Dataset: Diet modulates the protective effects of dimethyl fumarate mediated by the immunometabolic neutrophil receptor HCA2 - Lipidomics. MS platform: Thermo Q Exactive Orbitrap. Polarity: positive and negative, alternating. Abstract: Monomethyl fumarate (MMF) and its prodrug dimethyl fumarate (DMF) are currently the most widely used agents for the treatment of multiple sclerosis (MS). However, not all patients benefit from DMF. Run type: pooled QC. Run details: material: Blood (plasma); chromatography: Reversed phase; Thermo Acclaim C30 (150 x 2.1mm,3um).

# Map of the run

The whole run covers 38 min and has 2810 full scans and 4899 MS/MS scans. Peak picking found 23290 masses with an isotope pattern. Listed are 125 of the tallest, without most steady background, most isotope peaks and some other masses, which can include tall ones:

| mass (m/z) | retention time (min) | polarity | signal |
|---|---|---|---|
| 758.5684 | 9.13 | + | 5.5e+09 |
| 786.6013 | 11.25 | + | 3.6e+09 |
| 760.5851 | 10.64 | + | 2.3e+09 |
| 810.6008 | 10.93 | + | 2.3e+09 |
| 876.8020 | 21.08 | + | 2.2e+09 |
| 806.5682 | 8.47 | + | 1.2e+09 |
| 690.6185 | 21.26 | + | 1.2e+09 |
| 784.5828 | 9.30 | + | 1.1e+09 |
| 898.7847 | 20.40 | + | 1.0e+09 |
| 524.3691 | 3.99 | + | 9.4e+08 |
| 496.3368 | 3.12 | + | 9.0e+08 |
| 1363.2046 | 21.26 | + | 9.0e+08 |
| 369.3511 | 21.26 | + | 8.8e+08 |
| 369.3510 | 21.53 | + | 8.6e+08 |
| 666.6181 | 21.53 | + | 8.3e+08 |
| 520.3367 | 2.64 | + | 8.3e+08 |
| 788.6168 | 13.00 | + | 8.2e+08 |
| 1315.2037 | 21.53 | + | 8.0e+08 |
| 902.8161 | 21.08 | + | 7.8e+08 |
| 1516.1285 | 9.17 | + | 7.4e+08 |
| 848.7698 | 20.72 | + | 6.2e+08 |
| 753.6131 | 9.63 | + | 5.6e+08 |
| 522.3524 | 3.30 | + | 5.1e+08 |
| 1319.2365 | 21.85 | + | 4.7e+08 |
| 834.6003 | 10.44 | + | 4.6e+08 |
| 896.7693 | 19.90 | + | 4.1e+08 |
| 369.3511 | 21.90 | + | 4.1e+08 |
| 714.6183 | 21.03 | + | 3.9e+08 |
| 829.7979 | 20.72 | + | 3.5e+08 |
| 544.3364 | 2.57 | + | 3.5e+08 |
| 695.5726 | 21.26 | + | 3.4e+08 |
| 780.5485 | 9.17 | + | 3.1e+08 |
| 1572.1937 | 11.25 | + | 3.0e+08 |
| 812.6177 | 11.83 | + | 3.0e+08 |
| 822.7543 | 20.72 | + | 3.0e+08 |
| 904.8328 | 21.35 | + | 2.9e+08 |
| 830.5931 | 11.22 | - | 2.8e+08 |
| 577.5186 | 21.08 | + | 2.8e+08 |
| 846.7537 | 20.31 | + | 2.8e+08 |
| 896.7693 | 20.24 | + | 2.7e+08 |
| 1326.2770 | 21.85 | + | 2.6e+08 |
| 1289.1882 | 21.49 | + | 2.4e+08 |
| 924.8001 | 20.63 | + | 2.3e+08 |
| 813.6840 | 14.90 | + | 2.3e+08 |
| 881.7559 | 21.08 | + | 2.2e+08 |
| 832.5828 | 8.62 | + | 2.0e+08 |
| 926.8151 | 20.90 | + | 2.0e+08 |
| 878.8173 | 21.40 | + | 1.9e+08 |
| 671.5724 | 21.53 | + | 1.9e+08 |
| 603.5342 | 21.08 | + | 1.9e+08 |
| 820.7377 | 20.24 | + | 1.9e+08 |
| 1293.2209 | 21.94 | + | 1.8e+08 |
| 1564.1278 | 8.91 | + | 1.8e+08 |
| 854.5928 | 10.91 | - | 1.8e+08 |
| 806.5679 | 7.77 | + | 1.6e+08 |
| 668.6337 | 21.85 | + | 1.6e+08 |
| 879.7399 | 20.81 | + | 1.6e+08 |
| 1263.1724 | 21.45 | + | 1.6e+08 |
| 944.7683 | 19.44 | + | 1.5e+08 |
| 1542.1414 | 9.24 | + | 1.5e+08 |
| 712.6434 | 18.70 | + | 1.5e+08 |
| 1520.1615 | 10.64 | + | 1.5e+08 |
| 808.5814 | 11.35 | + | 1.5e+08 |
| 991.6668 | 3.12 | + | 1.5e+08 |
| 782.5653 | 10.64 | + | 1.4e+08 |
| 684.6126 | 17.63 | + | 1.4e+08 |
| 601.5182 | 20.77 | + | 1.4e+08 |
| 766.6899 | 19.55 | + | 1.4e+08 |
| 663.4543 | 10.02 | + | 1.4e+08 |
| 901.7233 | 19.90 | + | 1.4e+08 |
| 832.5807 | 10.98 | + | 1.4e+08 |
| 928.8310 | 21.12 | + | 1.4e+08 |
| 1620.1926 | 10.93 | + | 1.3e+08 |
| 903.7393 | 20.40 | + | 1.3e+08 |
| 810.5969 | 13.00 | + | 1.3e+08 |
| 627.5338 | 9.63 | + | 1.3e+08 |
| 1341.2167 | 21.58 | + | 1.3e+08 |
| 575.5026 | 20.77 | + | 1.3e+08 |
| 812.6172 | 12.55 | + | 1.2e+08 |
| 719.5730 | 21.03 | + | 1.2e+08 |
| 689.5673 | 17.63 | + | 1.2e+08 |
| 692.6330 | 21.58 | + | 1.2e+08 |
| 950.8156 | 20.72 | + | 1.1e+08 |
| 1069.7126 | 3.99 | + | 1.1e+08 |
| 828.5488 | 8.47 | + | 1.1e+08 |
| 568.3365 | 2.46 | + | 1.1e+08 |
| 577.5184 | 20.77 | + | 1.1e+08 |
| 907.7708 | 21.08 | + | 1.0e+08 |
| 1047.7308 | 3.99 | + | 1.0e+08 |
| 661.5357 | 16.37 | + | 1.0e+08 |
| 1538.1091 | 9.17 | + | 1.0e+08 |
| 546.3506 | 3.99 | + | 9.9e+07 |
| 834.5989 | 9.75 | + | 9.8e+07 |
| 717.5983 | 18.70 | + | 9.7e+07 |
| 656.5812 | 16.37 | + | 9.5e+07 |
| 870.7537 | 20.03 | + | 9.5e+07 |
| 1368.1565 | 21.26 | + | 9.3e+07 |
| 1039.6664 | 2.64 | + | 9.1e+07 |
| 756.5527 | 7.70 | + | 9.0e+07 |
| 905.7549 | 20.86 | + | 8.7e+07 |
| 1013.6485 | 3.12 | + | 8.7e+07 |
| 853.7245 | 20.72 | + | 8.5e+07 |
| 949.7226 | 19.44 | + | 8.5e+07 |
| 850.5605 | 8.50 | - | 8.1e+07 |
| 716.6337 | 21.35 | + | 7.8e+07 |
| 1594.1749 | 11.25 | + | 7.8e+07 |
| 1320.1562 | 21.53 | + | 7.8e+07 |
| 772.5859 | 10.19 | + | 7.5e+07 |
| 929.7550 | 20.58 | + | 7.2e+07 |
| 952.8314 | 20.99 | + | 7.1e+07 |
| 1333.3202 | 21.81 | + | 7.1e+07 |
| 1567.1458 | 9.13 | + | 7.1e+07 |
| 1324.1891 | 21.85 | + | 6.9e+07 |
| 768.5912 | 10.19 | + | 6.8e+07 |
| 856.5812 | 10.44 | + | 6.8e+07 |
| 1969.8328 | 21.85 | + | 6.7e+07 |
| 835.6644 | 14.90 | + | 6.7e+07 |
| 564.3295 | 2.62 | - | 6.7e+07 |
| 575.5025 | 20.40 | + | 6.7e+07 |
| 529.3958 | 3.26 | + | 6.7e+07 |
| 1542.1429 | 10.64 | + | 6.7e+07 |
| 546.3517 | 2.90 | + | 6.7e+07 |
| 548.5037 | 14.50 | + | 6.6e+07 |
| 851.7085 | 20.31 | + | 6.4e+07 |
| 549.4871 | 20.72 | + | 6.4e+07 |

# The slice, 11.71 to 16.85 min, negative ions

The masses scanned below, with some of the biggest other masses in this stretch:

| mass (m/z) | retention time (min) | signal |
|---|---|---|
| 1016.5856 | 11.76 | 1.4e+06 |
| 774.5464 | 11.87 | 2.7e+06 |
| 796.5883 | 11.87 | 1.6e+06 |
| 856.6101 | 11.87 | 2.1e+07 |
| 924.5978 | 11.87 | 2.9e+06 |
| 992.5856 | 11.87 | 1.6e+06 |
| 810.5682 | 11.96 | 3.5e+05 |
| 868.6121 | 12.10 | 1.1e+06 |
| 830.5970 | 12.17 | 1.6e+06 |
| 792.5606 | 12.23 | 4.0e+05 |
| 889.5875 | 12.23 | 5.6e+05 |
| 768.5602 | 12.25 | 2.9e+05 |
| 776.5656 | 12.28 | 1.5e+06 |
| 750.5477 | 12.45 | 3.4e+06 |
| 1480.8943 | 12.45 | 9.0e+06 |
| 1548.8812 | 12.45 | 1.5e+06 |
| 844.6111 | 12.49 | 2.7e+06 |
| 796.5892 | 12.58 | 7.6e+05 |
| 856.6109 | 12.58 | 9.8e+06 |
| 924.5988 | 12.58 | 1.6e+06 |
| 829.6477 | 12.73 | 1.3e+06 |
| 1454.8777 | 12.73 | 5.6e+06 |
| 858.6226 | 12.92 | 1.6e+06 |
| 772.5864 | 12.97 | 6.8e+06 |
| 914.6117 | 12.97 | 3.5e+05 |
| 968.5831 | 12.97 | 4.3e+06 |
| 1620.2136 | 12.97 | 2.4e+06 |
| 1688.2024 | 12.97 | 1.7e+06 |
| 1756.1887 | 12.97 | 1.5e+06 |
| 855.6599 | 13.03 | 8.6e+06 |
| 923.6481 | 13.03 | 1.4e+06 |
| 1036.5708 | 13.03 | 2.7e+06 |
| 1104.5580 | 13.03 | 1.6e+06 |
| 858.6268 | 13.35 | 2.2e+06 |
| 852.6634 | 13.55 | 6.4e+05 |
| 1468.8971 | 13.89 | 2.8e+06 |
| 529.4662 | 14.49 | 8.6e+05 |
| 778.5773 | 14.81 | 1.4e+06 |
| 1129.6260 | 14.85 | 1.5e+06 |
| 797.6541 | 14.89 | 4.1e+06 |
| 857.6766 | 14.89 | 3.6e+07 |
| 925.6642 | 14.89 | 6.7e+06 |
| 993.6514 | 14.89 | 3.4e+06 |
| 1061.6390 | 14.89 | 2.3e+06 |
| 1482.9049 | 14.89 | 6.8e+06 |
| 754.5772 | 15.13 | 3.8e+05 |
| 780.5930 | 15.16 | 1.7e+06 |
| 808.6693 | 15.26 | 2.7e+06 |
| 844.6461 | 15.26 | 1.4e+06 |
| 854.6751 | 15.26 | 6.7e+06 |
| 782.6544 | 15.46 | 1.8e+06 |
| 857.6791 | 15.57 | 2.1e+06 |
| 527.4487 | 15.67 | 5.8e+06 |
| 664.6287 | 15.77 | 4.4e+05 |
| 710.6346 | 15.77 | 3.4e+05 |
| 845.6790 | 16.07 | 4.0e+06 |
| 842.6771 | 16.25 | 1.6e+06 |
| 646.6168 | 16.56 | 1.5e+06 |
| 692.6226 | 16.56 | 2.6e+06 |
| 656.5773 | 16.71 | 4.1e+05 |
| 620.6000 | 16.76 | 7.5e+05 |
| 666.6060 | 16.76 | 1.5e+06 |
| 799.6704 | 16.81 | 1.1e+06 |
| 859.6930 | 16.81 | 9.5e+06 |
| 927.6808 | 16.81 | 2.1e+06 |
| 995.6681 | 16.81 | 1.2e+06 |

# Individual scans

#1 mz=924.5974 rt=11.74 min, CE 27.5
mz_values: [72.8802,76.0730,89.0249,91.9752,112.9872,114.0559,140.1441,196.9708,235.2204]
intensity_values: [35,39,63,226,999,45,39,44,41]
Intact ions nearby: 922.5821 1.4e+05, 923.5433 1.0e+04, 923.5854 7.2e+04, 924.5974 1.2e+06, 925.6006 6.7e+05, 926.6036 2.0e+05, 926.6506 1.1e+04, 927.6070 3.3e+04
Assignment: The ion is C48H88NNaO12P-. Another ion of the same compound would help confirm this. (p = 0.92).
Assigned peaks:
  89.0249 C3H5O3-
  112.9872 C2H2NaO4-
  114.0559 C5H8NO2-

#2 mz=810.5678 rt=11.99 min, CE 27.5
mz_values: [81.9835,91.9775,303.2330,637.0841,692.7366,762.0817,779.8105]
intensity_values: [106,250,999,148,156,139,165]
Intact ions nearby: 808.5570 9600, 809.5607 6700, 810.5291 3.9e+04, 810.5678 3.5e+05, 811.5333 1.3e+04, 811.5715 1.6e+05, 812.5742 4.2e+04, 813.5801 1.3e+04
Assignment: Tentative composition C45H81NO9P-. (p = 0.59).
Assigned peaks:
  303.2330 C20H31O2-

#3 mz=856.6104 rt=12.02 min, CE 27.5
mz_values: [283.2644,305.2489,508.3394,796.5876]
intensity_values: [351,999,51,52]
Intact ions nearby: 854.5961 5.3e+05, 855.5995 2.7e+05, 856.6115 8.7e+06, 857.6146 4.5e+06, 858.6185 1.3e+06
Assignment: phosphatidylcholine; PC 18:0_20:3; C46H86NO8P; [M+HCOO]-.
Assigned peaks:
  283.2644 C18H35O2-
  305.2489 C20H33O2-
  508.3394 C25H51NO7P-
  796.5876 C45H83NO8P-

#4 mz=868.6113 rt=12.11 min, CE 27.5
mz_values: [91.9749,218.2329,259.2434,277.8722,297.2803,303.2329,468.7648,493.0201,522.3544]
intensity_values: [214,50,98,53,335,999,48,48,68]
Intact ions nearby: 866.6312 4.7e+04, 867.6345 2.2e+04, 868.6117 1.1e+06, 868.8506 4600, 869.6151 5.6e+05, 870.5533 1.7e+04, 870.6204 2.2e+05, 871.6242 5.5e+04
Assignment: Ion C48H87NO10P-, likely [M+HCOO]- of C47H86NO8P; structure open. (p = 0.96). Likely class: Glycerophospholipids.
Assigned peaks:
  259.2434 C19H31-
  297.2803 C19H37O2-
  303.2329 C20H31O2-
  522.3544 C26H53NO7P-

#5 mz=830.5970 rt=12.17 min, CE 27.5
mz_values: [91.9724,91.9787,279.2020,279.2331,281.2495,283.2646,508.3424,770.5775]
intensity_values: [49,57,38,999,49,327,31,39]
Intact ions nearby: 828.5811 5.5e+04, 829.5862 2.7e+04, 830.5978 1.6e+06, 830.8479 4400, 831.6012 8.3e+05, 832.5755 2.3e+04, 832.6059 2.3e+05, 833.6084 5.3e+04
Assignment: Ion C45H85NO10P-, likely [M+HCOO]- of C44H84NO8P; structure open. (p = 0.97). Likely class: Glycerophospholipids.
Assigned peaks:
  279.2331 C18H31O2-
  281.2495 C18H33O2-
  283.2646 C18H35O2-

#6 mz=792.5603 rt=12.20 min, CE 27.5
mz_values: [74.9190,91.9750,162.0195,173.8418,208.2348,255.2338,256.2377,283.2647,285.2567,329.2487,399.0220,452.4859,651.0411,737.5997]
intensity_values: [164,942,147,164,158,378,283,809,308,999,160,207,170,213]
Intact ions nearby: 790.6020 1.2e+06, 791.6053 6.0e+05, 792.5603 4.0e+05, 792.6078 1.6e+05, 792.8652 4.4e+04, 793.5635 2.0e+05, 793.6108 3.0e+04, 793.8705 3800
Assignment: Ion C45H79NO8P-, likely [M-H]- of C45H80NO8P; structure open. (p = 0.91). Likely class: Glycerophospholipids. This scan alone may not settle the call.
Assigned peaks:
  255.2338 C16H31O2-
  283.2647 C18H35O2-
  329.2487 C22H33O2-
  452.4859 C30H62NO-

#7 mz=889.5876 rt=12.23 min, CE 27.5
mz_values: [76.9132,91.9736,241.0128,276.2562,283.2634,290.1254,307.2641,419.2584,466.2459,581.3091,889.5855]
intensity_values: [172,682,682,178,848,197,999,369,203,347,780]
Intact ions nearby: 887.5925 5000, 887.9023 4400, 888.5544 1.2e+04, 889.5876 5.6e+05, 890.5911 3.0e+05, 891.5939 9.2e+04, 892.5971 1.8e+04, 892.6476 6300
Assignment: Likely the lipid PI 38:2 (C47H87O13P, [M-H]-). This scan alone may not settle the call. (p = 0.79).
Assigned peaks:
  241.0128 C6H10O8P-
  283.2634 C18H35O2-
  307.2641 C20H35O2-
  581.3091 C27H50O11P-
  889.5855 precursor

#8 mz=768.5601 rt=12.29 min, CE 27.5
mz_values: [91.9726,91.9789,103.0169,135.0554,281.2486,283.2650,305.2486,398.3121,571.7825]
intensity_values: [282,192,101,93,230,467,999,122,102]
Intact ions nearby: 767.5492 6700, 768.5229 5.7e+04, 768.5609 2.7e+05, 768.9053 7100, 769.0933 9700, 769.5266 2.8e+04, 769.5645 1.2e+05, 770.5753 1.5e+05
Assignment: Ion C43H79NO8P-, likely [M-H]- of C43H80NO8P; structure open. (p = 0.89). Likely class: Glycerophospholipids.
Assigned peaks:
  281.2486 C18H33O2-
  283.2650 C18H35O2-
  305.2486 C20H33O2-

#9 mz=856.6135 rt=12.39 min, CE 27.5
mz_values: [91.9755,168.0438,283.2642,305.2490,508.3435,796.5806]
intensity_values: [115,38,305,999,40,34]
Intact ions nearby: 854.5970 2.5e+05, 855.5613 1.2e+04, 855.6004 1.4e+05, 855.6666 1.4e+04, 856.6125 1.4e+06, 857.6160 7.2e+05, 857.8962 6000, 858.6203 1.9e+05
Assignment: Ion C47H87NO10P-, likely [M+HCOO]- of C46H86NO8P; structure open. (p = 0.99). Likely class: Glycerophospholipids.
Assigned peaks:
  283.2642 C18H35O2-
  305.2490 C20H33O2-
  508.3435 C25H51NO7P-

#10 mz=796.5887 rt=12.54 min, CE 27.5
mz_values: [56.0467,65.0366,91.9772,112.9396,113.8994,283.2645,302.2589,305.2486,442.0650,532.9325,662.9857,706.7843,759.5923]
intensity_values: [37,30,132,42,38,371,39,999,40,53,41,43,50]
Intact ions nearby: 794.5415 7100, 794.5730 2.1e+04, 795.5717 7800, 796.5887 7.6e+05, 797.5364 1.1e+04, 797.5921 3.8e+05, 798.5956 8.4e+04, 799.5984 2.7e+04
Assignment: The ion is C45H83NO8P-. Another ion of the same compound would help confirm this. (p = 0.92).
Assigned peaks:
  283.2645 C18H35O2-
  305.2486 C20H33O2-

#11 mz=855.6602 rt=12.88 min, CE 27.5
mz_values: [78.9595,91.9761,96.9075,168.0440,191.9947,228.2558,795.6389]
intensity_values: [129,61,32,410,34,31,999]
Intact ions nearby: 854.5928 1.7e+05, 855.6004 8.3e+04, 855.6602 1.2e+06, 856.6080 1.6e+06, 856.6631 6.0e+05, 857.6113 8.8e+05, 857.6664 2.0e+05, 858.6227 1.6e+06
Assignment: Level 3: SM 42:3;O2 | C47H91N2O6P | [M+HCOO]-.
Assigned peaks:
  78.9595 O3P-
  168.0440 C4H11NO4P-
  795.6389 C46H88N2O6P-

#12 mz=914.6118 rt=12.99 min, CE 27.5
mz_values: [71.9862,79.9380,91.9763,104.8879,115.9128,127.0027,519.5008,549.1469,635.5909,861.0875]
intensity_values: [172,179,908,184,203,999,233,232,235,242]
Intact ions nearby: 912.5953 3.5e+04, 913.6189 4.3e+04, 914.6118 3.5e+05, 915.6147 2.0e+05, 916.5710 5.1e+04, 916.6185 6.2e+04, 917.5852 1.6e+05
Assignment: The ion is C47H90NNaO12P-. Another ion of the same compound would help confirm this. (p = 0.96).
Assigned peaks:
  127.0027 C3H4NaO4-

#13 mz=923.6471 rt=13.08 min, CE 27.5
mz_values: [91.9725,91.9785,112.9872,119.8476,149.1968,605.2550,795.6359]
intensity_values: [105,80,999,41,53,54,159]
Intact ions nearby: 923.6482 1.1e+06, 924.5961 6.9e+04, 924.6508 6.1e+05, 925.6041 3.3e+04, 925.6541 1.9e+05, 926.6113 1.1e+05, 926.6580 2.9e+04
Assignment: Comes out with scan 11, and the two masses fit one molecule, C47H91N2O6P, as [M+HCOO]- there and [M+HCOO+HCOONa]- here. The ion is then C49H93N2NaO10P-.

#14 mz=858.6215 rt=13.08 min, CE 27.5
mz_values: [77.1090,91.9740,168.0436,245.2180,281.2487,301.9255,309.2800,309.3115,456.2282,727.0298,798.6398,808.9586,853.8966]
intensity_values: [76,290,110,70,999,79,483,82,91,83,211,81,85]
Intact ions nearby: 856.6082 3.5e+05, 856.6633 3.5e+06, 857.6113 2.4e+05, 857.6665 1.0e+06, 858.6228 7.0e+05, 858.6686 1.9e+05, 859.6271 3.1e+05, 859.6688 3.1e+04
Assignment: Ion C47H89NO10P-, likely [M+HCOO]- of C46H88NO8P; structure open. (p = 0.94). Likely class: Glycerophospholipids.
Assigned peaks:
  168.0436 C4H11NO4P-
  281.2487 C18H33O2-
  309.2800 C20H37O2-

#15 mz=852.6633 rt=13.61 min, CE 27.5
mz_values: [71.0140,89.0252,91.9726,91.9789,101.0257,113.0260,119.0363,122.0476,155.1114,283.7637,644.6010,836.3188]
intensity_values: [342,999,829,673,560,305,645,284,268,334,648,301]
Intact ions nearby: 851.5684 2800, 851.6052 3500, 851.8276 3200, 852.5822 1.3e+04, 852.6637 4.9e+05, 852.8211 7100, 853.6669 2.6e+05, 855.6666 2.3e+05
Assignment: The ion is C49H90NO10-. (p = 0.94).
Assigned peaks:
  71.0140 C3H3O2-
  89.0252 C3H5O3-
  101.0257 C4H5O3-
  113.0260 C5H5O3-
  119.0363 C4H7O4-
  644.6010 C42H78NO3-

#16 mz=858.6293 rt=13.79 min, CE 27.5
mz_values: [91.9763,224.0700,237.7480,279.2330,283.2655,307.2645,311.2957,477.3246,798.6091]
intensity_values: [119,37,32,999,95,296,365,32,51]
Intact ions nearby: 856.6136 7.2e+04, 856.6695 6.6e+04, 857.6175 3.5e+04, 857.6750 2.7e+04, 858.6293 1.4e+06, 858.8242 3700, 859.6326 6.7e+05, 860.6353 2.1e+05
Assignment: [M+HCOO]- of PC 38:2, C46H88NO8P. (p = 0.96).
Assigned peaks:
  279.2330 C18H31O2-
  283.2655 C18H35O2-
  307.2645 C20H35O2-
  311.2957 C20H39O2-

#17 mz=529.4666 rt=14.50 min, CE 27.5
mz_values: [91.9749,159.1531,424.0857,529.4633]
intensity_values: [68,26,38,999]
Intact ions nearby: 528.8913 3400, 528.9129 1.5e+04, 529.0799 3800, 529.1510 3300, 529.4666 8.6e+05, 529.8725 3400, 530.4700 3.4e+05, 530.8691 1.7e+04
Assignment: Tentative composition C35H61O3-. This scan alone may not settle the call.

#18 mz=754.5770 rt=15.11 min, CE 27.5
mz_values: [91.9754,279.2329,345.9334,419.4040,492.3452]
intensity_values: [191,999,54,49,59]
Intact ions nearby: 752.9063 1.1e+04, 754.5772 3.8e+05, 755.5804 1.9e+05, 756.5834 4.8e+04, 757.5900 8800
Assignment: Likely the lipid PE O-38:3 (C43H82NO7P, [M-H]-). (p = 0.81).
Assigned peaks:
  279.2329 C18H31O2-
  492.3452 C25H51NO6P-

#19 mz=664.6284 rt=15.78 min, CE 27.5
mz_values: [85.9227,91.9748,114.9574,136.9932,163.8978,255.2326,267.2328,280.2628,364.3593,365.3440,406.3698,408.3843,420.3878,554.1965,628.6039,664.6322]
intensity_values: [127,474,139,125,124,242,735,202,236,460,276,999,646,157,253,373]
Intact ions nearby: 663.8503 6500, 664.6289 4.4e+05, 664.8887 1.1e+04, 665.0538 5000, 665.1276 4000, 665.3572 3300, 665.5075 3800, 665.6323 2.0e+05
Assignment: Tentatively the lipid Cer 42:1;O3 (C42H83NO4, [M-H]-). (p = 0.58).
Assigned peaks:
  255.2326 C16H31O2-
  267.2328 C17H31O2-
  364.3593 C24H46NO-
  365.3440 C24H45O2-
  406.3698 C26H48NO2-
  408.3843 C26H50NO2-
  420.3878 C27H50NO2-
  628.6039 C42H78NO2-
  664.6322 precursor

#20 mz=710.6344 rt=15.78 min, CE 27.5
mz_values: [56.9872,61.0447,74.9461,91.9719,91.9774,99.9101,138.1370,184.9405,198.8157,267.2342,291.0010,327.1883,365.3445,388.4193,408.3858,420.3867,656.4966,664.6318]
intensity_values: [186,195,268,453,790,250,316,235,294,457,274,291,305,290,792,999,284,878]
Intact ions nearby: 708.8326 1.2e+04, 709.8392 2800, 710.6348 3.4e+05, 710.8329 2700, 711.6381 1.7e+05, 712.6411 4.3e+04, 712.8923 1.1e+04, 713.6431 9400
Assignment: Appears at about the same time as scan 19, and the two masses fit one molecule, C42H83NO4, as [M-H]- there and [M+HCOO]- here. That would make the ion C43H84NO6-.

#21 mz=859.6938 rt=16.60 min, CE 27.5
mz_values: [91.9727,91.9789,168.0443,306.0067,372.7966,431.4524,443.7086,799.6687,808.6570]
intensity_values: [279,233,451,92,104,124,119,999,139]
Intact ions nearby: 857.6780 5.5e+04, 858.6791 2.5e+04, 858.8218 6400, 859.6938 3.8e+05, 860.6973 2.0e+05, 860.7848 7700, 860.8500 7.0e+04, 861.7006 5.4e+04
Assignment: sphingomyelin; SM 42:1;O2; C47H95N2O6P; [M+HCOO]-. Sum composition; the individual chains are not resolved.
Assigned peaks:
  168.0443 C4H11NO4P-
  799.6687 C46H92N2O6P-

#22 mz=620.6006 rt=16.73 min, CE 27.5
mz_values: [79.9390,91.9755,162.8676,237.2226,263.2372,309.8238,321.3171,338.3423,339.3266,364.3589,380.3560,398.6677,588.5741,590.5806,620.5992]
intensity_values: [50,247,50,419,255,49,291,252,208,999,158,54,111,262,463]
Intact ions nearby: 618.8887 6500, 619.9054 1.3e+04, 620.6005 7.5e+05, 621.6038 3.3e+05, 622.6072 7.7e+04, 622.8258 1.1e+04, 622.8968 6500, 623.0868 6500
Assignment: Tentative: Cer 40:1;O2 (C40H79NO3, [M-H]-). Class: ceramide.
Assigned peaks:
  237.2226 C16H29O-
  263.2372 C18H31O-
  321.3171 C22H41O-
  338.3423 C22H44NO-
  339.3266 C22H43O2-
  364.3589 C24H46NO-
  380.3560 C24H46NO2-
  588.5741 C39H74NO2-
  620.5992 precursor

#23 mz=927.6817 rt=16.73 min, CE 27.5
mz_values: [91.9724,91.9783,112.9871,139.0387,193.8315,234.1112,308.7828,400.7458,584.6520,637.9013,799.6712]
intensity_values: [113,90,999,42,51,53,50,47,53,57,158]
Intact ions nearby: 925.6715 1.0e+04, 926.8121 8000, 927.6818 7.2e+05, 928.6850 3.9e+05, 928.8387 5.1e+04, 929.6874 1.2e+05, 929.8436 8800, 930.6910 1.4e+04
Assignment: Elutes with scan 21, and together they fit one molecule, C47H95N2O6P, as [M+HCOO]- there and [M+HCOO+HCOONa]- here. So this ion is probably C49H97N2NaO10P-.
Assigned peaks:
  112.9871 C2H2NaO4-
  139.0387 C5H8NaO3-
  234.1112 C11H17NNaO3-

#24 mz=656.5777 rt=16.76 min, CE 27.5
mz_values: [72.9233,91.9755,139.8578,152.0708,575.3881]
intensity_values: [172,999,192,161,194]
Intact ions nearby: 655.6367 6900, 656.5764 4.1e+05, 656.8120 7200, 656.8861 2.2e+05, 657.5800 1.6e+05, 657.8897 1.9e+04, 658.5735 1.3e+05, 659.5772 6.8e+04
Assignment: Comes out with scan 22, and the two masses fit one molecule, C40H79NO3, as [M-H]- there and [M+Cl]- here. Going by this scan only: Likely inorganic or metal-containing ion. (p = 0.65)

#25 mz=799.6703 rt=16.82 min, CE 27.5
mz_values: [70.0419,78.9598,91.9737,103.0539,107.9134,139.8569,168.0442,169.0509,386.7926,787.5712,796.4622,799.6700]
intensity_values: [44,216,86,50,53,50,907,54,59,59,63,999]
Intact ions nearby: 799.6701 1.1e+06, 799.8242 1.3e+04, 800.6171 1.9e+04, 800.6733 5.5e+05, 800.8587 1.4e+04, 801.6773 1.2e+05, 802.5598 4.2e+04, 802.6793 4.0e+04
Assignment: This mass peaks at the same time as that of scan 21, whose fragments include this mass, so it may be a piece formed before the scan. From this scan alone: Ion C46H92N2O6P-, likely [M-H]- of C46H93N2O6P; structure open. (p = 0.81).
Assigned peaks:
  78.9598 O3P-
  168.0442 C4H11NO4P-
  799.6700 precursor

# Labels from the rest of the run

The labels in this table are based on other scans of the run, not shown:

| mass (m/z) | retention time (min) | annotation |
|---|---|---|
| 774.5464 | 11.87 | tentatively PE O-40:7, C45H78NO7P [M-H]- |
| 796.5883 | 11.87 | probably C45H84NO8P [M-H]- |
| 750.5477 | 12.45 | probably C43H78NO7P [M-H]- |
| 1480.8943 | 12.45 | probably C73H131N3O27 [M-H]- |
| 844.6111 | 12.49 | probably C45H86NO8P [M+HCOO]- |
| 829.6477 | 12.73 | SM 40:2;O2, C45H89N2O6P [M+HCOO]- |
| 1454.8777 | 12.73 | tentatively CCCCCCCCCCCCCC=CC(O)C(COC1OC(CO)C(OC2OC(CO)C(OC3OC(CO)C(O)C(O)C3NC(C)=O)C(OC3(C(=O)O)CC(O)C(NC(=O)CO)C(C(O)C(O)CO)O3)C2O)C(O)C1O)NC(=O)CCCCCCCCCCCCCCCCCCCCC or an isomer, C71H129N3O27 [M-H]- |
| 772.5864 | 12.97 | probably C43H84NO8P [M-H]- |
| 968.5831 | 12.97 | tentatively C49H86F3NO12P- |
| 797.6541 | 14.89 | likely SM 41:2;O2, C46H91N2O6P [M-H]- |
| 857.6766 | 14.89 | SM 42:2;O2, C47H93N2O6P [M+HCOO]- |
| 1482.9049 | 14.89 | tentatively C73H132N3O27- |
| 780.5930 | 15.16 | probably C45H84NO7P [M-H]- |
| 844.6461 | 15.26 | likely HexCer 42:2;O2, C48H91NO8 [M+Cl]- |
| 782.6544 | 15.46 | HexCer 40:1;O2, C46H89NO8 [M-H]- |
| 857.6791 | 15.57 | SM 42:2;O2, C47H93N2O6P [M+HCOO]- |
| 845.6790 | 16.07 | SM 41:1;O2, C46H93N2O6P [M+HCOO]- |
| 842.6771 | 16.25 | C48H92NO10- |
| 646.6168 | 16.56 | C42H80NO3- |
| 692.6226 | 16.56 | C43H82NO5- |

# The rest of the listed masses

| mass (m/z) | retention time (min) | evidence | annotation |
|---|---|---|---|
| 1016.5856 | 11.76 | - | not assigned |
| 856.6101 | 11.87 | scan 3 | PC 18:0_20:3, C46H86NO8P [M+HCOO]- |
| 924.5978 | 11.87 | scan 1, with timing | probably [M+HCOO+HCOONa]- of the molecule that gives 856.6101 (PC 18:0_20:3) |
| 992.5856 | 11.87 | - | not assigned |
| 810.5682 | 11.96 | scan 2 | tentatively C45H81NO9P- |
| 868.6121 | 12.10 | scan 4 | probably C47H86NO8P [M+HCOO]- |
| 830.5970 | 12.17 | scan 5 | probably C44H84NO8P [M+HCOO]- |
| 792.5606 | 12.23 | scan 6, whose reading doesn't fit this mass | not assigned |
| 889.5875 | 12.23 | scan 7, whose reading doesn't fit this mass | not assigned |
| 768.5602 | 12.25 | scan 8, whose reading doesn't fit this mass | not assigned |
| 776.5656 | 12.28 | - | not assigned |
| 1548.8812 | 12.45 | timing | probably [M-H+HCOONa]- of the molecule that gives 1480.8943 (C73H131N3O27) |
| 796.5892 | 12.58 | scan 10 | probably C45H83NO8P- |
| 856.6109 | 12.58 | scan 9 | probably C46H86NO8P [M+HCOO]- |
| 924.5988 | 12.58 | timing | probably [M+HCOO+HCOONa]- of the molecule that gives 856.6109 (C46H86NO8P) |
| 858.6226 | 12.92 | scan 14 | probably C46H88NO8P [M+HCOO]- |
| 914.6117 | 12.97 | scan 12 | probably C47H90NNaO12P- |
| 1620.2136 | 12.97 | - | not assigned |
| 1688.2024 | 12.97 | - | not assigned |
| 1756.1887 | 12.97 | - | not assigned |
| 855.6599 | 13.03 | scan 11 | SM 42:3;O2, C47H91N2O6P [M+HCOO]- |
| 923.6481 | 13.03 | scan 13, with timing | probably [M+HCOO+HCOONa]- of the molecule that gives 855.6599 (SM 42:3;O2) |
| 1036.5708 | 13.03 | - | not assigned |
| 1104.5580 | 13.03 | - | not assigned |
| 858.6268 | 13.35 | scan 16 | PC 38:2, C46H88NO8P [M+HCOO]- |
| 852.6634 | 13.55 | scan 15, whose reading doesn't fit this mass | not assigned |
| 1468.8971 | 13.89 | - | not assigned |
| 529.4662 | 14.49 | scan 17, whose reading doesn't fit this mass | not assigned |
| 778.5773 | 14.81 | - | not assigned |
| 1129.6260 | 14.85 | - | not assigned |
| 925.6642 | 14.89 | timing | probably [M+HCOO+HCOONa]- of the molecule that gives 857.6766 (SM 42:2;O2) |
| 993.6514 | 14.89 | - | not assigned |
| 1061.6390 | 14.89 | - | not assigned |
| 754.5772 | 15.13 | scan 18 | likely PE O-38:3, C43H82NO7P [M-H]- |
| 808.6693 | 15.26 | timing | probably [M-H]- of the molecule that gives 844.6461 (likely HexCer 42:2;O2) |
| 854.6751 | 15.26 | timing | probably [M+HCOO]- of the molecule that gives 844.6461 (likely HexCer 42:2;O2) |
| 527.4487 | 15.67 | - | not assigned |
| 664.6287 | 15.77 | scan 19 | tentatively Cer 42:1;O3, C42H83NO4 [M-H]- |
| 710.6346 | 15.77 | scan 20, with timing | probably [M+HCOO]- of the molecule that gives 664.6287 (tentatively Cer 42:1;O3) |
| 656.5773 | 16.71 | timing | probably [M+Cl]- of the molecule that gives 620.6000 (tentatively Cer 40:1;O2 or an isomer) |
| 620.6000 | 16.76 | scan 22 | tentatively Cer 40:1;O2 or an isomer, C40H79NO3 [M-H]- |
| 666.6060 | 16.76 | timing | probably [M+HCOO]- of the molecule that gives 620.6000 (tentatively Cer 40:1;O2 or an isomer) |
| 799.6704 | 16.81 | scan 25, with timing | C46H92N2O6P-, probably an in-source fragment of the molecule that gives 859.6930 (SM 42:1;O2) |
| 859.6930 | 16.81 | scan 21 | SM 42:1;O2, C47H95N2O6P [M+HCOO]- |
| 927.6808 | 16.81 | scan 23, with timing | probably [M+HCOO+HCOONa]- of the molecule that gives 859.6930 (SM 42:1;O2) |
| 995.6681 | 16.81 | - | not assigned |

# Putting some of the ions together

- At 11.87 min, 2 masses probably come from one molecule, PC 18:0_20:3 (C46H86NO8P): 856.6101 [M+HCOO]- and 924.5978 [M+HCOO+HCOONa]-.
- At 12.45 min, 2 masses probably come from one molecule, C73H131N3O27: 1480.8943 [M-H]- and 1548.8812 [M-H+HCOONa]-.
- At 12.58 min, 2 masses probably come from one molecule, C46H86NO8P: 856.6109 [M+HCOO]- and 924.5988 [M+HCOO+HCOONa]-.
- At 13.03 min, 2 masses probably come from one molecule, SM 42:3;O2 (C47H91N2O6P): 855.6599 [M+HCOO]- and 923.6481 [M+HCOO+HCOONa]-.
- At 14.89 min, 2 masses probably come from one molecule, SM 42:2;O2 (C47H93N2O6P): 857.6766 [M+HCOO]- and 925.6642 [M+HCOO+HCOONa]-.
- At 15.26 min, 3 masses probably come from one molecule, likely HexCer 42:2;O2 (C48H91NO8): 844.6461 [M+Cl]-, 808.6693 [M-H]- and 854.6751 [M+HCOO]-.
- At 15.77 min, 2 masses probably come from one molecule, tentatively Cer 42:1;O3 (C42H83NO4): 664.6287 [M-H]- and 710.6346 [M+HCOO]-.
- At 16.76 min, 3 masses probably come from one molecule, tentatively Cer 40:1;O2 or an isomer (C40H79NO3): 620.6000 [M-H]-, 666.6060 [M+HCOO]- and 656.5773 [M+Cl]-.
- At 16.81 min, 3 masses probably come from one molecule, SM 42:1;O2 (C47H95N2O6P): 859.6930 [M+HCOO]-, 927.6808 [M+HCOO+HCOONa]- and 799.6704 fragment.